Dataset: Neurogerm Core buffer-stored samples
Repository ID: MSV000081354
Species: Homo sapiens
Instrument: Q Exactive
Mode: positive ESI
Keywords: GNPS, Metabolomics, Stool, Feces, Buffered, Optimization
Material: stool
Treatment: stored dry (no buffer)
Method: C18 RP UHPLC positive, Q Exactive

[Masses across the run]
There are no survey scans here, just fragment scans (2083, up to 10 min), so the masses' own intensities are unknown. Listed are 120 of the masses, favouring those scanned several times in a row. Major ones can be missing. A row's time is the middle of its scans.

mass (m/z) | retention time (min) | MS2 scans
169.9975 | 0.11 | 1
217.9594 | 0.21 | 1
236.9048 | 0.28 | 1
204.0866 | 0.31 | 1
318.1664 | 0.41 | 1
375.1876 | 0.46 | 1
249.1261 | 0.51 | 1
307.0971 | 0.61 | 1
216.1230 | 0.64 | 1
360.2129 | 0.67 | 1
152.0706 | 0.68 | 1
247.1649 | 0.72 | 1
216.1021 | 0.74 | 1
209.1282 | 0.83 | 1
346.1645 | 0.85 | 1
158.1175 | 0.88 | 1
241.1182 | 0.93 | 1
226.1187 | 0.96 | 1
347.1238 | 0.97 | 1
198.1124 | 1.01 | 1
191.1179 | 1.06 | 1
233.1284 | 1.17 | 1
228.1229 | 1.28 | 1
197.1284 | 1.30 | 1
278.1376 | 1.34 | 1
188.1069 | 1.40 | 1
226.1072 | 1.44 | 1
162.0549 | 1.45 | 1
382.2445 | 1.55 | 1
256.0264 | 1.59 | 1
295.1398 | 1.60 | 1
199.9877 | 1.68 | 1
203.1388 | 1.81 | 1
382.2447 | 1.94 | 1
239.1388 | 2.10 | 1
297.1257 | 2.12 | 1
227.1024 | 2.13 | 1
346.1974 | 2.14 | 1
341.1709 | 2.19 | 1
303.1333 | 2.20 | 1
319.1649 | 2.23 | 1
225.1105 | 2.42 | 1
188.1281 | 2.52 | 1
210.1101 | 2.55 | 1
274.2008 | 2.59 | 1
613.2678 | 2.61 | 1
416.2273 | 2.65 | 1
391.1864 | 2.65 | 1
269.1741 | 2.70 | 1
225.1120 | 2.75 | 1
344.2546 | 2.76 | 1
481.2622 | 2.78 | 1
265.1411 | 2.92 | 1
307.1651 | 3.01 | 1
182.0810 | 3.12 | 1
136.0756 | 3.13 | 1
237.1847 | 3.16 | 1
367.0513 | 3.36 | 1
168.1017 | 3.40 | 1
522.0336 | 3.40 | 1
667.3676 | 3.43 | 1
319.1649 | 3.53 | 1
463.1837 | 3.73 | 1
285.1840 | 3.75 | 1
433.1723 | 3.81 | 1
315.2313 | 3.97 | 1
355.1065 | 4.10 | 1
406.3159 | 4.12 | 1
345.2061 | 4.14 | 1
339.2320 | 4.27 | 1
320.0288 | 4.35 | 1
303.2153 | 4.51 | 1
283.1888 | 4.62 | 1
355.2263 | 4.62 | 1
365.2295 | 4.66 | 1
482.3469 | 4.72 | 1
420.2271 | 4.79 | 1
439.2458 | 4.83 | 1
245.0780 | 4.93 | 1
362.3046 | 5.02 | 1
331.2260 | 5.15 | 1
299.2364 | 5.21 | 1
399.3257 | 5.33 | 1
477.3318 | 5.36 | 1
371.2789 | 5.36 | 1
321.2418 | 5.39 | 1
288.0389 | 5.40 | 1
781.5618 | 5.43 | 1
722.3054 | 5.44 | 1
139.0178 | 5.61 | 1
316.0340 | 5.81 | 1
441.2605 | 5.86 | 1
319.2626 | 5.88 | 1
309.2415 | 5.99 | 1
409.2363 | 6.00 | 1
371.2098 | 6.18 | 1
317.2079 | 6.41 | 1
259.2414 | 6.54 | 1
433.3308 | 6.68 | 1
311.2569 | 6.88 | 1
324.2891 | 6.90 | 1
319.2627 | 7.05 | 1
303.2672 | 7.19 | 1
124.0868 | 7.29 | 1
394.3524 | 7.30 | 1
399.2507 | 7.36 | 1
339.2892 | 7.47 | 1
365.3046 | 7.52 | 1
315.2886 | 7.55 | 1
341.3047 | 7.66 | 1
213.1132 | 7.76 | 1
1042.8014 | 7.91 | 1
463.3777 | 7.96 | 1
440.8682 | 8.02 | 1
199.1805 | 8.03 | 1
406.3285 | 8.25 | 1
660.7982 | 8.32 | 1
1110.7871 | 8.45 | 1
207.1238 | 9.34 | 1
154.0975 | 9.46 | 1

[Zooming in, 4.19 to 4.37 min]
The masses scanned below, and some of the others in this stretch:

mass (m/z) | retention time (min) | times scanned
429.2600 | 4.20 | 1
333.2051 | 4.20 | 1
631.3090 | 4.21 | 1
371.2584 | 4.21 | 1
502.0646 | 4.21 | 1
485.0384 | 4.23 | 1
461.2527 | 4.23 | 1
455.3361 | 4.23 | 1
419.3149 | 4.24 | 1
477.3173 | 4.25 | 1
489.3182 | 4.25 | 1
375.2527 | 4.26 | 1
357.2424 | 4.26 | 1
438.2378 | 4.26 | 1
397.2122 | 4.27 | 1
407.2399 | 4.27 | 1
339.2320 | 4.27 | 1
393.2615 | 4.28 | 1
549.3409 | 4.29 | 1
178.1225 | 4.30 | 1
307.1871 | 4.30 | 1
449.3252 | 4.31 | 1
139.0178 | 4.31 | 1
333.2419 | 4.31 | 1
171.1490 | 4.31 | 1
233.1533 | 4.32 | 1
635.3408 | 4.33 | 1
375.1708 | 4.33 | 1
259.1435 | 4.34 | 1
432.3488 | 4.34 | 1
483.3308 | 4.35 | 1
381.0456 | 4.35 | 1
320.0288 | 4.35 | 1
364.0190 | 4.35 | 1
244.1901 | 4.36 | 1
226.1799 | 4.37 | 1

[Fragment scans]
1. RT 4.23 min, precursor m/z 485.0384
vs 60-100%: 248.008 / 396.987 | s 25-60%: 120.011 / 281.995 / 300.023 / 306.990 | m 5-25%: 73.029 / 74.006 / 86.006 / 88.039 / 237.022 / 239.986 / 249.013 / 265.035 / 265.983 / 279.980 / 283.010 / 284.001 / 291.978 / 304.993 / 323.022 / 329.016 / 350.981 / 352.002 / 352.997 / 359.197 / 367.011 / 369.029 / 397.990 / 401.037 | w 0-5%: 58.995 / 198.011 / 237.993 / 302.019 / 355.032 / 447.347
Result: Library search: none. No confident formula. Small ions: 88.039 C3H6NO2+, 73.029 C3H5O2+.

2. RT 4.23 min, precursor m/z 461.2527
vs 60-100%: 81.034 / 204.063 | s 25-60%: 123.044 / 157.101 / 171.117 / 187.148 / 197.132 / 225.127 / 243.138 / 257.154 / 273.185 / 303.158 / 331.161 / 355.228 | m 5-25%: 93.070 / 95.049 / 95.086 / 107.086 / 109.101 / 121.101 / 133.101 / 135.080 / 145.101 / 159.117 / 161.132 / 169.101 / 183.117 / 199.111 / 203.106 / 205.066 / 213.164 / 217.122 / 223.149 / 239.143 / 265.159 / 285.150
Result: Ion C26H37O7+, likely [M+H]+ of C26H36O7; structure open.
Fragment ions: 355.228 C23H31O3+ (loss of C3H6O4); 303.158 C18H23O4+ (loss of C8H14O3); 285.150 C18H21O3+ (loss of C8H16O4); 273.185 C18H25O2+ (loss of C8H12O5); 265.159 C19H21O+ (loss of C7H16O6); 257.154 C17H21O2+; 243.138 C16H19O2+; 239.143 C17H19O+; 225.127 C16H17O+; 223.149 C17H19+; 217.122 C14H17O2+; 213.164 C16H21+; 203.106 C13H15O2+; 199.111 C14H15O+; 197.132 C15H17+; 187.148 C14H19+; 183.117 C14H15+; 171.117 C13H15+; 169.101 C13H13+; 161.132 C12H17+; 159.117 C12H15+; 157.101 C12H13+; 145.101 C11H13+; 135.080 C9H11O+; 133.101 C10H13+; 123.044 C7H7O2+; 121.101 C9H13+; 109.101 C8H13+; 107.086 C8H11+; 95.086 C7H11+; 95.049 C6H7O+; 93.070 C7H9+; 81.034 C5H5O+

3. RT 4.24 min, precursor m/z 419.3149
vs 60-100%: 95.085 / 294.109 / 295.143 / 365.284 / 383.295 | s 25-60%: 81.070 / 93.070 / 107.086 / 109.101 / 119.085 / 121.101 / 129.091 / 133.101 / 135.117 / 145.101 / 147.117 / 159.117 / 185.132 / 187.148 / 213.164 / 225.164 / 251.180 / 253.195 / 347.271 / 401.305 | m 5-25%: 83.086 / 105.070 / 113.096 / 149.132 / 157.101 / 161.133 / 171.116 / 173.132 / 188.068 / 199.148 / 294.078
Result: Ion formula C26H43O4+; adduct and structure open.
Fragment ions: 401.305 C26H41O3+ (loss of H2O); 383.295 C26H39O2+ (loss of 2 H2O); 365.284 C26H37O+ (loss of 3 H2O); 225.164 C17H21+; 213.164 C16H21+; 199.148 C15H19+; 187.148 C14H19+; 185.132 C14H17+; 173.132 C13H17+; 171.116 C13H15+; 161.133 C12H17+; 159.117 C12H15+; 157.101 C12H13+; 149.132 C11H17+; 147.117 C11H15+; 145.101 C11H13+; 135.117 C10H15+; 133.101 C10H13+; 129.091 C7H13O2+; 121.101 C9H13+; 119.085 C9H11+; 113.096 C7H13O+; 109.101 C8H13+; 107.086 C8H11+; 105.070 C8H9+; 95.085 C7H11+; 93.070 C7H9+; 83.086 C6H11+; 81.070 C6H9+

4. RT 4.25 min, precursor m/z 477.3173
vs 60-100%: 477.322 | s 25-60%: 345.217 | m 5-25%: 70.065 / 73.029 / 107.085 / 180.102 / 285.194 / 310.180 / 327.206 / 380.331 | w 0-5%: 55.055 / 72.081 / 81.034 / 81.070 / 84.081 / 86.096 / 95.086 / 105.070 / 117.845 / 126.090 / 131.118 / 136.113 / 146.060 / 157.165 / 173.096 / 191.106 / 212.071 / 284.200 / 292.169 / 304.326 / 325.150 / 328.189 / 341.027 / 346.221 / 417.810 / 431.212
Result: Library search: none. No confident formula. Small ions: 107.085 C8H11+, 95.086 C7H11+, 86.096 C5H12N+, 84.081 C5H10N+, 81.070 C6H9+, 81.034 C5H5O+, 73.029 C3H5O2+, 72.081 C4H10N+, 70.065 C4H8N+, 55.055 C4H7+.

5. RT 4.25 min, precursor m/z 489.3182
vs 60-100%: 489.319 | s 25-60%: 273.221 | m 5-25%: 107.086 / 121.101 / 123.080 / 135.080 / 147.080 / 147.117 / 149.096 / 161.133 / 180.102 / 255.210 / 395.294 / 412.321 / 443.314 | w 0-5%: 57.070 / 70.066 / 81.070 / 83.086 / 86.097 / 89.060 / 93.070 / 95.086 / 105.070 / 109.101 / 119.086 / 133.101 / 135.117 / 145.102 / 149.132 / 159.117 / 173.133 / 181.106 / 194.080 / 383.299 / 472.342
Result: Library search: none. No confident formula. Mass differences fit CH2O2 to 443.314. Small ions: 173.133 C13H17+, 161.133 C12H17+, 159.117 C12H15+, 149.132 C11H17+, 149.096 C10H13O+, 147.117 C11H15+, 145.102 C11H13+, 135.117 C10H15+, 135.080 C9H11O+, 133.101 C10H13+, 123.080 C8H11O+, 121.101 C9H13+, 119.086 C9H11+, 109.101 C8H13+, 107.086 C8H11+, 105.070 C8H9+, 95.086 C7H11+, 93.070 C7H9+, 89.060 C4H9O2+, 86.097 C5H12N+, 83.086 C6H11+, 81.070 C6H9+, 70.066 C4H8N+, 57.070 C4H9+.

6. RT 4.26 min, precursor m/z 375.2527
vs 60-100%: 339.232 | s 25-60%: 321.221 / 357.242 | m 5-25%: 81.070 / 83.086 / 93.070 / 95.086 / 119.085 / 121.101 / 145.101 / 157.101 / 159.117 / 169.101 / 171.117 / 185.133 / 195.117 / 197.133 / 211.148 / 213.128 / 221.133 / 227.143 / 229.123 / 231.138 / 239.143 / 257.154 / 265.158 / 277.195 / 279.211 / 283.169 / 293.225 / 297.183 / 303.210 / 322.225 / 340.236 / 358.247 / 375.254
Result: Ion formula C23H35O4+; adduct and structure open.
Fragment ions: 375.254 C23H35O4+ (precursor); 357.242 C23H33O3+ (loss of H2O); 339.232 C23H31O2+ (loss of 2 H2O); 321.221 C23H29O+ (loss of 3 H2O); 303.210 C23H27+; 279.211 C21H27+; 277.195 C21H25+; 257.154 C17H21O2+ (loss of C6H14O2); 231.138 C15H19O2+ (loss of C8H16O2); 229.123 C15H17O2+ (loss of C8H18O2); 227.143 C16H19O+ (loss of C7H16O3); 213.128 C15H17O+ (loss of C8H18O3); 211.148 C16H19+ (loss of C7H16O4); 197.133 C15H17+ (loss of C8H18O4); 195.117 C15H15+; 185.133 C14H17+ (loss of C9H18O4); 171.117 C13H15+; 169.101 C13H13+; 159.117 C12H15+; 157.101 C12H13+; 145.101 C11H13+; 121.101 C9H13+; 119.085 C9H11+; 95.086 C7H11+; 93.070 C7H9+; 83.086 C6H11+; 81.070 C6H9+

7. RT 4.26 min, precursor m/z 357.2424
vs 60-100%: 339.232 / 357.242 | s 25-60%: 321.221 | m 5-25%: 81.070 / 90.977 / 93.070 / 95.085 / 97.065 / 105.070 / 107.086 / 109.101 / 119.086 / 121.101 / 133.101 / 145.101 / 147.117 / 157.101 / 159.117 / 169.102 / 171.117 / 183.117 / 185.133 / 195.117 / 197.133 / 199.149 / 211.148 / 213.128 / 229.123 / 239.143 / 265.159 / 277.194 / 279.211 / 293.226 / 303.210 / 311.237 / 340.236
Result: Ion formula C23H33O3+; adduct and structure open. Likely class: Steroids and steroid derivatives.
Fragment ions: 357.242 C23H33O3+ (precursor); 339.232 C23H31O2+ (loss of H2O); 321.221 C23H29O+ (loss of 2 H2O); 311.237 C22H31O+ (loss of CH2O2); 303.210 C23H27+ (loss of 3 H2O); 293.226 C22H29+ (loss of CH2O2 + H2O); 279.211 C21H27+ (loss of C2H6O3); 277.194 C21H25+; 239.143 C17H19O+ (loss of C6H14O2); 229.123 C15H17O2+ (loss of C8H16O); 213.128 C15H17O+ (loss of C8H16O2); 211.148 C16H19+ (loss of C7H14O3); 199.149 C15H19+ (loss of C8H14O3); 197.133 C15H17+ (loss of C8H16O3); 195.117 C15H15+ (loss of C8H18O3); 185.133 C14H17+ (loss of C9H16O3); 183.117 C14H15+ (loss of C9H18O3); 171.117 C13H15+ (loss of C10H18O3); 169.102 C13H13+ (loss of C10H20O3); 159.117 C12H15+ (loss of C11H18O3); 157.101 C12H13+; 147.117 C11H15+; 145.101 C11H13+; 133.101 C10H13+; 121.101 C9H13+; 119.086 C9H11+; 109.101 C8H13+; 107.086 C8H11+; 105.070 C8H9+; 97.065 C6H9O+; 95.085 C7H11+; 93.070 C7H9+; 81.070 C6H9+

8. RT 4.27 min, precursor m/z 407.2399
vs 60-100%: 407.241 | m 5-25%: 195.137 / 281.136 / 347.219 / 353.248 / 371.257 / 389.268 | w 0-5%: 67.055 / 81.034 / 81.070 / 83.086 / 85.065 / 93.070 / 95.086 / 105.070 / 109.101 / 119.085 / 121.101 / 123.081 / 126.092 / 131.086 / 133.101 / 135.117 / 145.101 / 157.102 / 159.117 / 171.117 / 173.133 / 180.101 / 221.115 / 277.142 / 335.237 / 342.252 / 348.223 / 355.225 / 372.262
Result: Tentative composition C21H36NaO6+.
Fragment ions: 407.241 C21H36NaO6+ (precursor); 347.219 C19H32NaO4+ (loss of C2H4O2); 281.136 C13H22NaO5+ (loss of C8H14O); 277.142 C14H22NaO4+ (loss of C7H14O2); 221.115 C11H18NaO3+ (loss of C10H18O3); 195.137 C12H19O2+; 173.133 C13H17+; 171.117 C13H15+; 159.117 C12H15+; 157.102 C12H13+; 145.101 C11H13+; 135.117 C10H15+; 133.101 C10H13+; 131.086 C10H11+; 123.081 C8H11O+; 121.101 C9H13+; 119.085 C9H11+; 109.101 C8H13+; 105.070 C8H9+; 95.086 C7H11+; 93.070 C7H9+; 85.065 C5H9O+; 83.086 C6H11+; 81.070 C6H9+; 81.034 C5H5O+; 67.055 C5H7+

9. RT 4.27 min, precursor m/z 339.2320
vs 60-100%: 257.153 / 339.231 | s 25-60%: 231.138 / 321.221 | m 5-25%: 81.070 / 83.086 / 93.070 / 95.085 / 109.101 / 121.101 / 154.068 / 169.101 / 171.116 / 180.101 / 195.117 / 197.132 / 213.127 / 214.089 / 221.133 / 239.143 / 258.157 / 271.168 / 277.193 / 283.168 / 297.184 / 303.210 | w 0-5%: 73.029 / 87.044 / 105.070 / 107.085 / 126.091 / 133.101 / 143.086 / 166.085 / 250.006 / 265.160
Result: Tentative composition C23H31O2+.
Fragment ions: 339.231 C23H31O2+ (precursor); 321.221 C23H29O+ (loss of H2O); 303.210 C23H27+ (loss of 2 H2O); 297.184 C20H25O2+ (loss of C3H6); 283.168 C19H23O2+ (loss of C4H8); 271.168 C18H23O2+ (loss of C5H8); 265.160 C19H21O+ (loss of C4H10O); 257.153 C17H21O2+ (loss of C6H10); 239.143 C17H19O+ (loss of C6H12O); 231.138 C15H19O2+ (loss of C8H12); 221.133 C17H17+ (loss of C6H14O2); 213.127 C15H17O+ (loss of C8H14O); 197.132 C15H17+ (loss of C8H14O2); 195.117 C15H15+ (loss of C8H16O2); 171.116 C13H15+ (loss of C10H16O2); 169.101 C13H13+ (loss of C10H18O2); 143.086 C11H11+ (loss of C12H20O2); 121.101 C9H13+; 109.101 C8H13+; 107.085 C8H11+; 105.070 C8H9+; 95.085 C7H11+; 93.070 C7H9+; 87.044 C4H7O2+; 83.086 C6H11+; 81.070 C6H9+

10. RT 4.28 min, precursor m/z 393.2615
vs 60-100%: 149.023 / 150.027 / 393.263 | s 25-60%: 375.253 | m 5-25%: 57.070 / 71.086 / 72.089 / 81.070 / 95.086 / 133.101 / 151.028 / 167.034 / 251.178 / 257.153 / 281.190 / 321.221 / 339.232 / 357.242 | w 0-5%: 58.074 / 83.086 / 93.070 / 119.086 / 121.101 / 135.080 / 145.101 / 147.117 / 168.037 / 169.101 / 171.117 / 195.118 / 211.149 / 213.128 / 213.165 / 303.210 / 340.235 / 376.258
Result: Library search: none. No confident formula. Mass differences fit 2 H2O to 357.242, 3 H2O to 339.232. Small ions: 133.101 C10H13+, 95.086 C7H11+, 81.070 C6H9+, 71.086 C5H11+, 57.070 C4H9+.

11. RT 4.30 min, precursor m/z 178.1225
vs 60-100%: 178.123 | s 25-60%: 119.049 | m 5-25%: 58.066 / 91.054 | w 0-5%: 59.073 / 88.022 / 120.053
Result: Ion formula C11H16NO+; adduct and structure open.
Fragment ions: 178.123 C11H16NO+ (precursor); 119.049 C8H7O+ (loss of C3H9N); 91.054 C7H7+ (loss of C4H9NO); 58.066 C3H8N+ (loss of C8H8O)
Chance of each structure for C11H16NO [M]+: (3-formylphenyl)methyl-trimethylazanium, C[N+](C)(C)Cc1cccc(C=O)c1: 0.34; (2-formylphenyl)methyl-trimethylazanium, C[N+](C)(C)Cc1ccccc1C=O: 0.27; trimethyl(phenacyl)azanium, C[N+](C)(C)CC(=O)c1ccccc1: 0.16; (4-formylphenyl)methyl-trimethylazanium, C[N+](C)(C)Cc1ccc(C=O)cc1: 0.04; not listed: 0.19

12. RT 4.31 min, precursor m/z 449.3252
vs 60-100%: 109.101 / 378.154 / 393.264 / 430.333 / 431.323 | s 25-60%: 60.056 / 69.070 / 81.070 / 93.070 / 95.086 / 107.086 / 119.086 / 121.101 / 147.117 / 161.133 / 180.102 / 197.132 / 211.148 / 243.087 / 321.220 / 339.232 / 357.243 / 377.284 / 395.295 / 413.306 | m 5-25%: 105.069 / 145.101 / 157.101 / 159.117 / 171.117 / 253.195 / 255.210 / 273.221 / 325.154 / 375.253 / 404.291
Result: Ion formula C27H45O5+; adduct and structure open.
Fragment ions: 413.306 C27H41O3+ (loss of 2 H2O); 404.291 C25H40O4+•; 395.295 C27H39O2+ (loss of 3 H2O); 393.264 C23H37O5+ (loss of C4H8); 377.284 C27H37O+; 375.253 C23H35O4+ (loss of C4H10O); 273.221 C19H29O+ (loss of C8H16O4); 255.210 C19H27+ (loss of C8H18O5); 211.148 C16H19+; 197.132 C15H17+; 171.117 C13H15+; 161.133 C12H17+; 159.117 C12H15+; 157.101 C12H13+; 147.117 C11H15+; 145.101 C11H13+; 121.101 C9H13+; 119.086 C9H11+; 109.101 C8H13+; 107.086 C8H11+; 105.069 C8H9+; 95.086 C7H11+; 93.070 C7H9+; 81.070 C6H9+; 69.070 C5H9+
Chance of each structure for C27H44O5 [M+H]+: 2-Deoxyecdysone, CC(C(O)CCC(C)(C)O)C1CCC2(O)C3=CC(=O)C4CC(O)CCC4(C)C3CCC12C: 0.31; 22-Deoxyecdysone, CC(CCCC(C)(C)O)C1CCC2(O)C3=CC(=O)C4CC(O)C(O)CC4(C)C3CCC12C: 0.08; CC(C)CC1(O)CC(C)C2C1C(=O)C1C3C(O)C(O)C4CC(O)CCC4(C)C3CCC12C: 0.05; not listed: 0.56

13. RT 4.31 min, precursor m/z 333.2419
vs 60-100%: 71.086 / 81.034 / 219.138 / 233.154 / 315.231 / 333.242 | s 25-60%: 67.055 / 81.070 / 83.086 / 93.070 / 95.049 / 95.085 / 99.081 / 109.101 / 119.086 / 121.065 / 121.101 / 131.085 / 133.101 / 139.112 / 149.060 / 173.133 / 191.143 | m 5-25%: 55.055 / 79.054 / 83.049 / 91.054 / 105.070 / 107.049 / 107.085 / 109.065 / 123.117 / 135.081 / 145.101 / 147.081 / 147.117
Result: Ion formula C21H33O3+; adduct and structure open.
Fragment ions: 333.242 C21H33O3+ (precursor); 315.231 C21H31O2+ (loss of H2O); 233.154 C15H21O2+ (loss of C6H12O); 219.138 C14H19O2+ (loss of C7H14O); 191.143 C13H19O+ (loss of C8H14O2); 173.133 C13H17+ (loss of C8H16O3); 149.060 C9H9O2+ (loss of C12H24O); 147.117 C11H15+ (loss of C10H18O3); 147.081 C10H11O+ (loss of C11H22O2); 145.101 C11H13+ (loss of C10H20O3); 139.112 C9H15O+ (loss of C12H18O2); 135.081 C9H11O+ (loss of C12H22O2); 133.101 C10H13+; 131.085 C10H11+; 123.117 C9H15+; 121.101 C9H13+; 121.065 C8H9O+; 119.086 C9H11+; 109.101 C8H13+; 109.065 C7H9O+; 107.085 C8H11+; 107.049 C7H7O+; 105.070 C8H9+; 99.081 C6H11O+; 95.085 C7H11+; 95.049 C6H7O+; 93.070 C7H9+; 91.054 C7H7+; 83.086 C6H11+; 83.049 C5H7O+; 81.070 C6H9+; 81.034 C5H5O+; 79.054 C6H7+; 71.086 C5H11+; 67.055 C5H7+; 55.055 C4H7+

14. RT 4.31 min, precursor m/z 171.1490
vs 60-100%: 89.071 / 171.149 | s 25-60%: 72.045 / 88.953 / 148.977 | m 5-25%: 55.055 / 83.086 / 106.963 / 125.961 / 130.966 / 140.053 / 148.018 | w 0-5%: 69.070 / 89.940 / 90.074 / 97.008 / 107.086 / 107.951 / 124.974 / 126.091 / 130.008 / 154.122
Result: Ion formula C9H19N2O+; adduct and structure open.
Fragment ions: 171.149 C9H19N2O+ (precursor); 89.071 C3H9N2O+ (loss of C6H10); 83.086 C6H11+ (loss of C3H8N2O); 72.045 C3H6NO+ (loss of C6H13N); 55.055 C4H7+ (loss of C5H12N2O)
Chance of each structure for C9H18N2O [M+H]+: 3-Cyclohexyl-1,1-dimethylurea, CN(C)C(=O)NC1CCCCC1: 0.37; not listed: 0.63

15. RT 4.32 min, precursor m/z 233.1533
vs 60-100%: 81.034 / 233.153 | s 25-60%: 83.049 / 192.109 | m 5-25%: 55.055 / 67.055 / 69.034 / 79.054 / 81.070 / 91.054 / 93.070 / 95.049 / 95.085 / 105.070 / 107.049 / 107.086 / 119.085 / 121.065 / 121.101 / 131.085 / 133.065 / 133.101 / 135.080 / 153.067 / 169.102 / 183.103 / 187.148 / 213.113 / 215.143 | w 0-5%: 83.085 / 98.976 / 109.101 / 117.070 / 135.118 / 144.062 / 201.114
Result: Ion formula C15H21O2+; adduct and structure open.
Fragment ions: 233.153 C15H21O2+ (precursor); 215.143 C15H19O+ (loss of H2O); 187.148 C14H19+ (loss of CH2O2); 169.102 C13H13+; 135.118 C10H15+ (loss of C5H6O2); 135.080 C9H11O+ (loss of C6H10O); 133.101 C10H13+ (loss of C5H8O2); 133.065 C9H9O+ (loss of C6H12O); 131.085 C10H11+ (loss of C5H10O2); 121.101 C9H13+ (loss of C6H8O2); 121.065 C8H9O+ (loss of C7H12O); 119.085 C9H11+ (loss of C6H10O2); 117.070 C9H9+ (loss of C6H12O2); 109.101 C8H13+ (loss of C7H8O2); 107.086 C8H11+ (loss of C7H10O2); 107.049 C7H7O+ (loss of C8H14O); 105.070 C8H9+ (loss of C7H12O2); 95.085 C7H11+ (loss of C8H10O2); 95.049 C6H7O+ (loss of C9H14O); 93.070 C7H9+ (loss of C8H12O2); 91.054 C7H7+ (loss of C8H14O2); 83.085 C6H11+ (loss of C9H10O2); 83.049 C5H7O+ (loss of C10H14O); 81.070 C6H9+ (loss of C9H12O2); 81.034 C5H5O+ (loss of C10H16O); 79.054 C6H7+ (loss of C9H14O2); 69.034 C4H5O+ (loss of C11H16O); 67.055 C5H7+ (loss of C10H14O2); 55.055 C4H7+ (loss of C11H14O2)

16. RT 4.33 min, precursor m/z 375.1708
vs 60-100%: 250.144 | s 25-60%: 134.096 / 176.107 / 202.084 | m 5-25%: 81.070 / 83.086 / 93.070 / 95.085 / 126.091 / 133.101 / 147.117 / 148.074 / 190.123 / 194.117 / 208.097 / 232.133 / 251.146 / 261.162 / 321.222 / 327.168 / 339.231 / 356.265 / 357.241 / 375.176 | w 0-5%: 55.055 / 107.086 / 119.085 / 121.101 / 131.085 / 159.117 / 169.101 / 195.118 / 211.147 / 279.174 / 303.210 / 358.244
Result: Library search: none. No confident formula. Small ions: 147.117 C11H15+, 134.096 C9H12N+, 133.101 C10H13+, 126.091 C7H12NO+, 95.085 C7H11+, 93.070 C7H9+, 83.086 C6H11+, 81.070 C6H9+.

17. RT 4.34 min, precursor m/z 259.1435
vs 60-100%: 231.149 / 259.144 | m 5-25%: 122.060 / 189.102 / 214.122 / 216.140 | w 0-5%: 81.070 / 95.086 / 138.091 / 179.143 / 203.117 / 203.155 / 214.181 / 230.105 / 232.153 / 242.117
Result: Ion formula C15H19N2O2+; adduct and structure open.
Fragment ions: 259.144 C15H19N2O2+ (precursor); 242.117 C15H16NO2+ (loss of NH3); 231.149 C14H19N2O+ (loss of CO); 214.122 C14H16NO+ (loss of CH3NO); 203.155 C13H19N2+ (loss of C2O2); 203.117 C12H15N2O+ (loss of C3H4O); 189.102 C11H13N2O+ (loss of C4H6O); 138.091 C8H12NO+ (loss of C7H7NO); 122.060 C7H8NO+ (loss of C8H11NO)

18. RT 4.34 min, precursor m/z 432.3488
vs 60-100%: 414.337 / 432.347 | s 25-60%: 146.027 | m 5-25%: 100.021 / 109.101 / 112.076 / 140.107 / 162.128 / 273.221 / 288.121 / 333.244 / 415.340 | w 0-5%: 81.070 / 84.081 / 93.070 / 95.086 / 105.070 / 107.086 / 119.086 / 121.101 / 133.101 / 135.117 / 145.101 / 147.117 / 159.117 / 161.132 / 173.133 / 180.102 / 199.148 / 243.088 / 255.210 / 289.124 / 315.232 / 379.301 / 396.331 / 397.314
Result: Ion C27H46NO3+, likely [M+H]+ of C27H45NO3; structure open.
Fragment ions: 432.347 C27H46NO3+ (precursor); 414.337 C27H44NO2+ (loss of H2O); 379.301 C27H39O+ (loss of 2 H2O + NH3); 315.232 C21H31O2+ (loss of C6H15NO); 273.221 C19H29O+ (loss of C8H17NO2); 255.210 C19H27+ (loss of C8H19NO3); 162.128 C11H16N+; 161.132 C12H17+; 159.117 C12H15+; 147.117 C11H15+; 140.107 C8H14NO+; 121.101 C9H13+; 112.076 C6H10NO+; 109.101 C8H13+; 95.086 C7H11+; 93.070 C7H9+; 81.070 C6H9+

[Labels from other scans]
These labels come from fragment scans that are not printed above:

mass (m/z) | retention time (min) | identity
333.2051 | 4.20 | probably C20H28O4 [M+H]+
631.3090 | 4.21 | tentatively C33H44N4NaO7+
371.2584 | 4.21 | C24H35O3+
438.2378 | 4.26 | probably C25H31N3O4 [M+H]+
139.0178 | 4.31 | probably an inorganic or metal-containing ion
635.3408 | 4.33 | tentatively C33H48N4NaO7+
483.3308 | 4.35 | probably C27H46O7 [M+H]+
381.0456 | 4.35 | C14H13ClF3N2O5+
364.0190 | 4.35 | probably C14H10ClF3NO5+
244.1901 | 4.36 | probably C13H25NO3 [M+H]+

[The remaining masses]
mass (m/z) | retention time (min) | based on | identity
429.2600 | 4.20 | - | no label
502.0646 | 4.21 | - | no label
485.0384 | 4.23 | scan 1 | no label
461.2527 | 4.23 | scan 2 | probably C26H36O7 [M+H]+
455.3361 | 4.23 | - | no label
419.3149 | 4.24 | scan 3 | C26H43O4+
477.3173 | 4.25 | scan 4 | no label
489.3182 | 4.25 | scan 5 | no label
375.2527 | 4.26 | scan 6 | C23H35O4+
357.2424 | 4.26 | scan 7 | C23H33O3+
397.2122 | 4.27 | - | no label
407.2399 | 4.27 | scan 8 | tentatively C21H36NaO6+
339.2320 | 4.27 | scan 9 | tentatively C23H31O2+
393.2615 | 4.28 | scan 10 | no label
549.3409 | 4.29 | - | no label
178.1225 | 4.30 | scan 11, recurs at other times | C11H16NO+ (perhaps background, or a peak's tail)
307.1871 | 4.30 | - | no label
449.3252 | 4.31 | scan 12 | C27H45O5+
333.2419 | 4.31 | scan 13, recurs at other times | C21H33O3+ (perhaps background, or a peak's tail)
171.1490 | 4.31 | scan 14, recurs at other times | C9H19N2O+ (perhaps background, or a peak's tail)
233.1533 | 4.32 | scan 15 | C15H21O2+
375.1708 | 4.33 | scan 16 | no label
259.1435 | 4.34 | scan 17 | C15H19N2O2+
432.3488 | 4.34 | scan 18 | probably C27H45NO3 [M+H]+
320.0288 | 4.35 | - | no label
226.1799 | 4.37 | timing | probably [M+H-H2O]+ of the molecule that gives 244.1901 (C13H25NO3)

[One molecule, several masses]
- At 4.36 min, 2 masses probably come from one molecule, C13H25NO3: 244.1901 [M+H]+ and 226.1799 [M+H-H2O]+.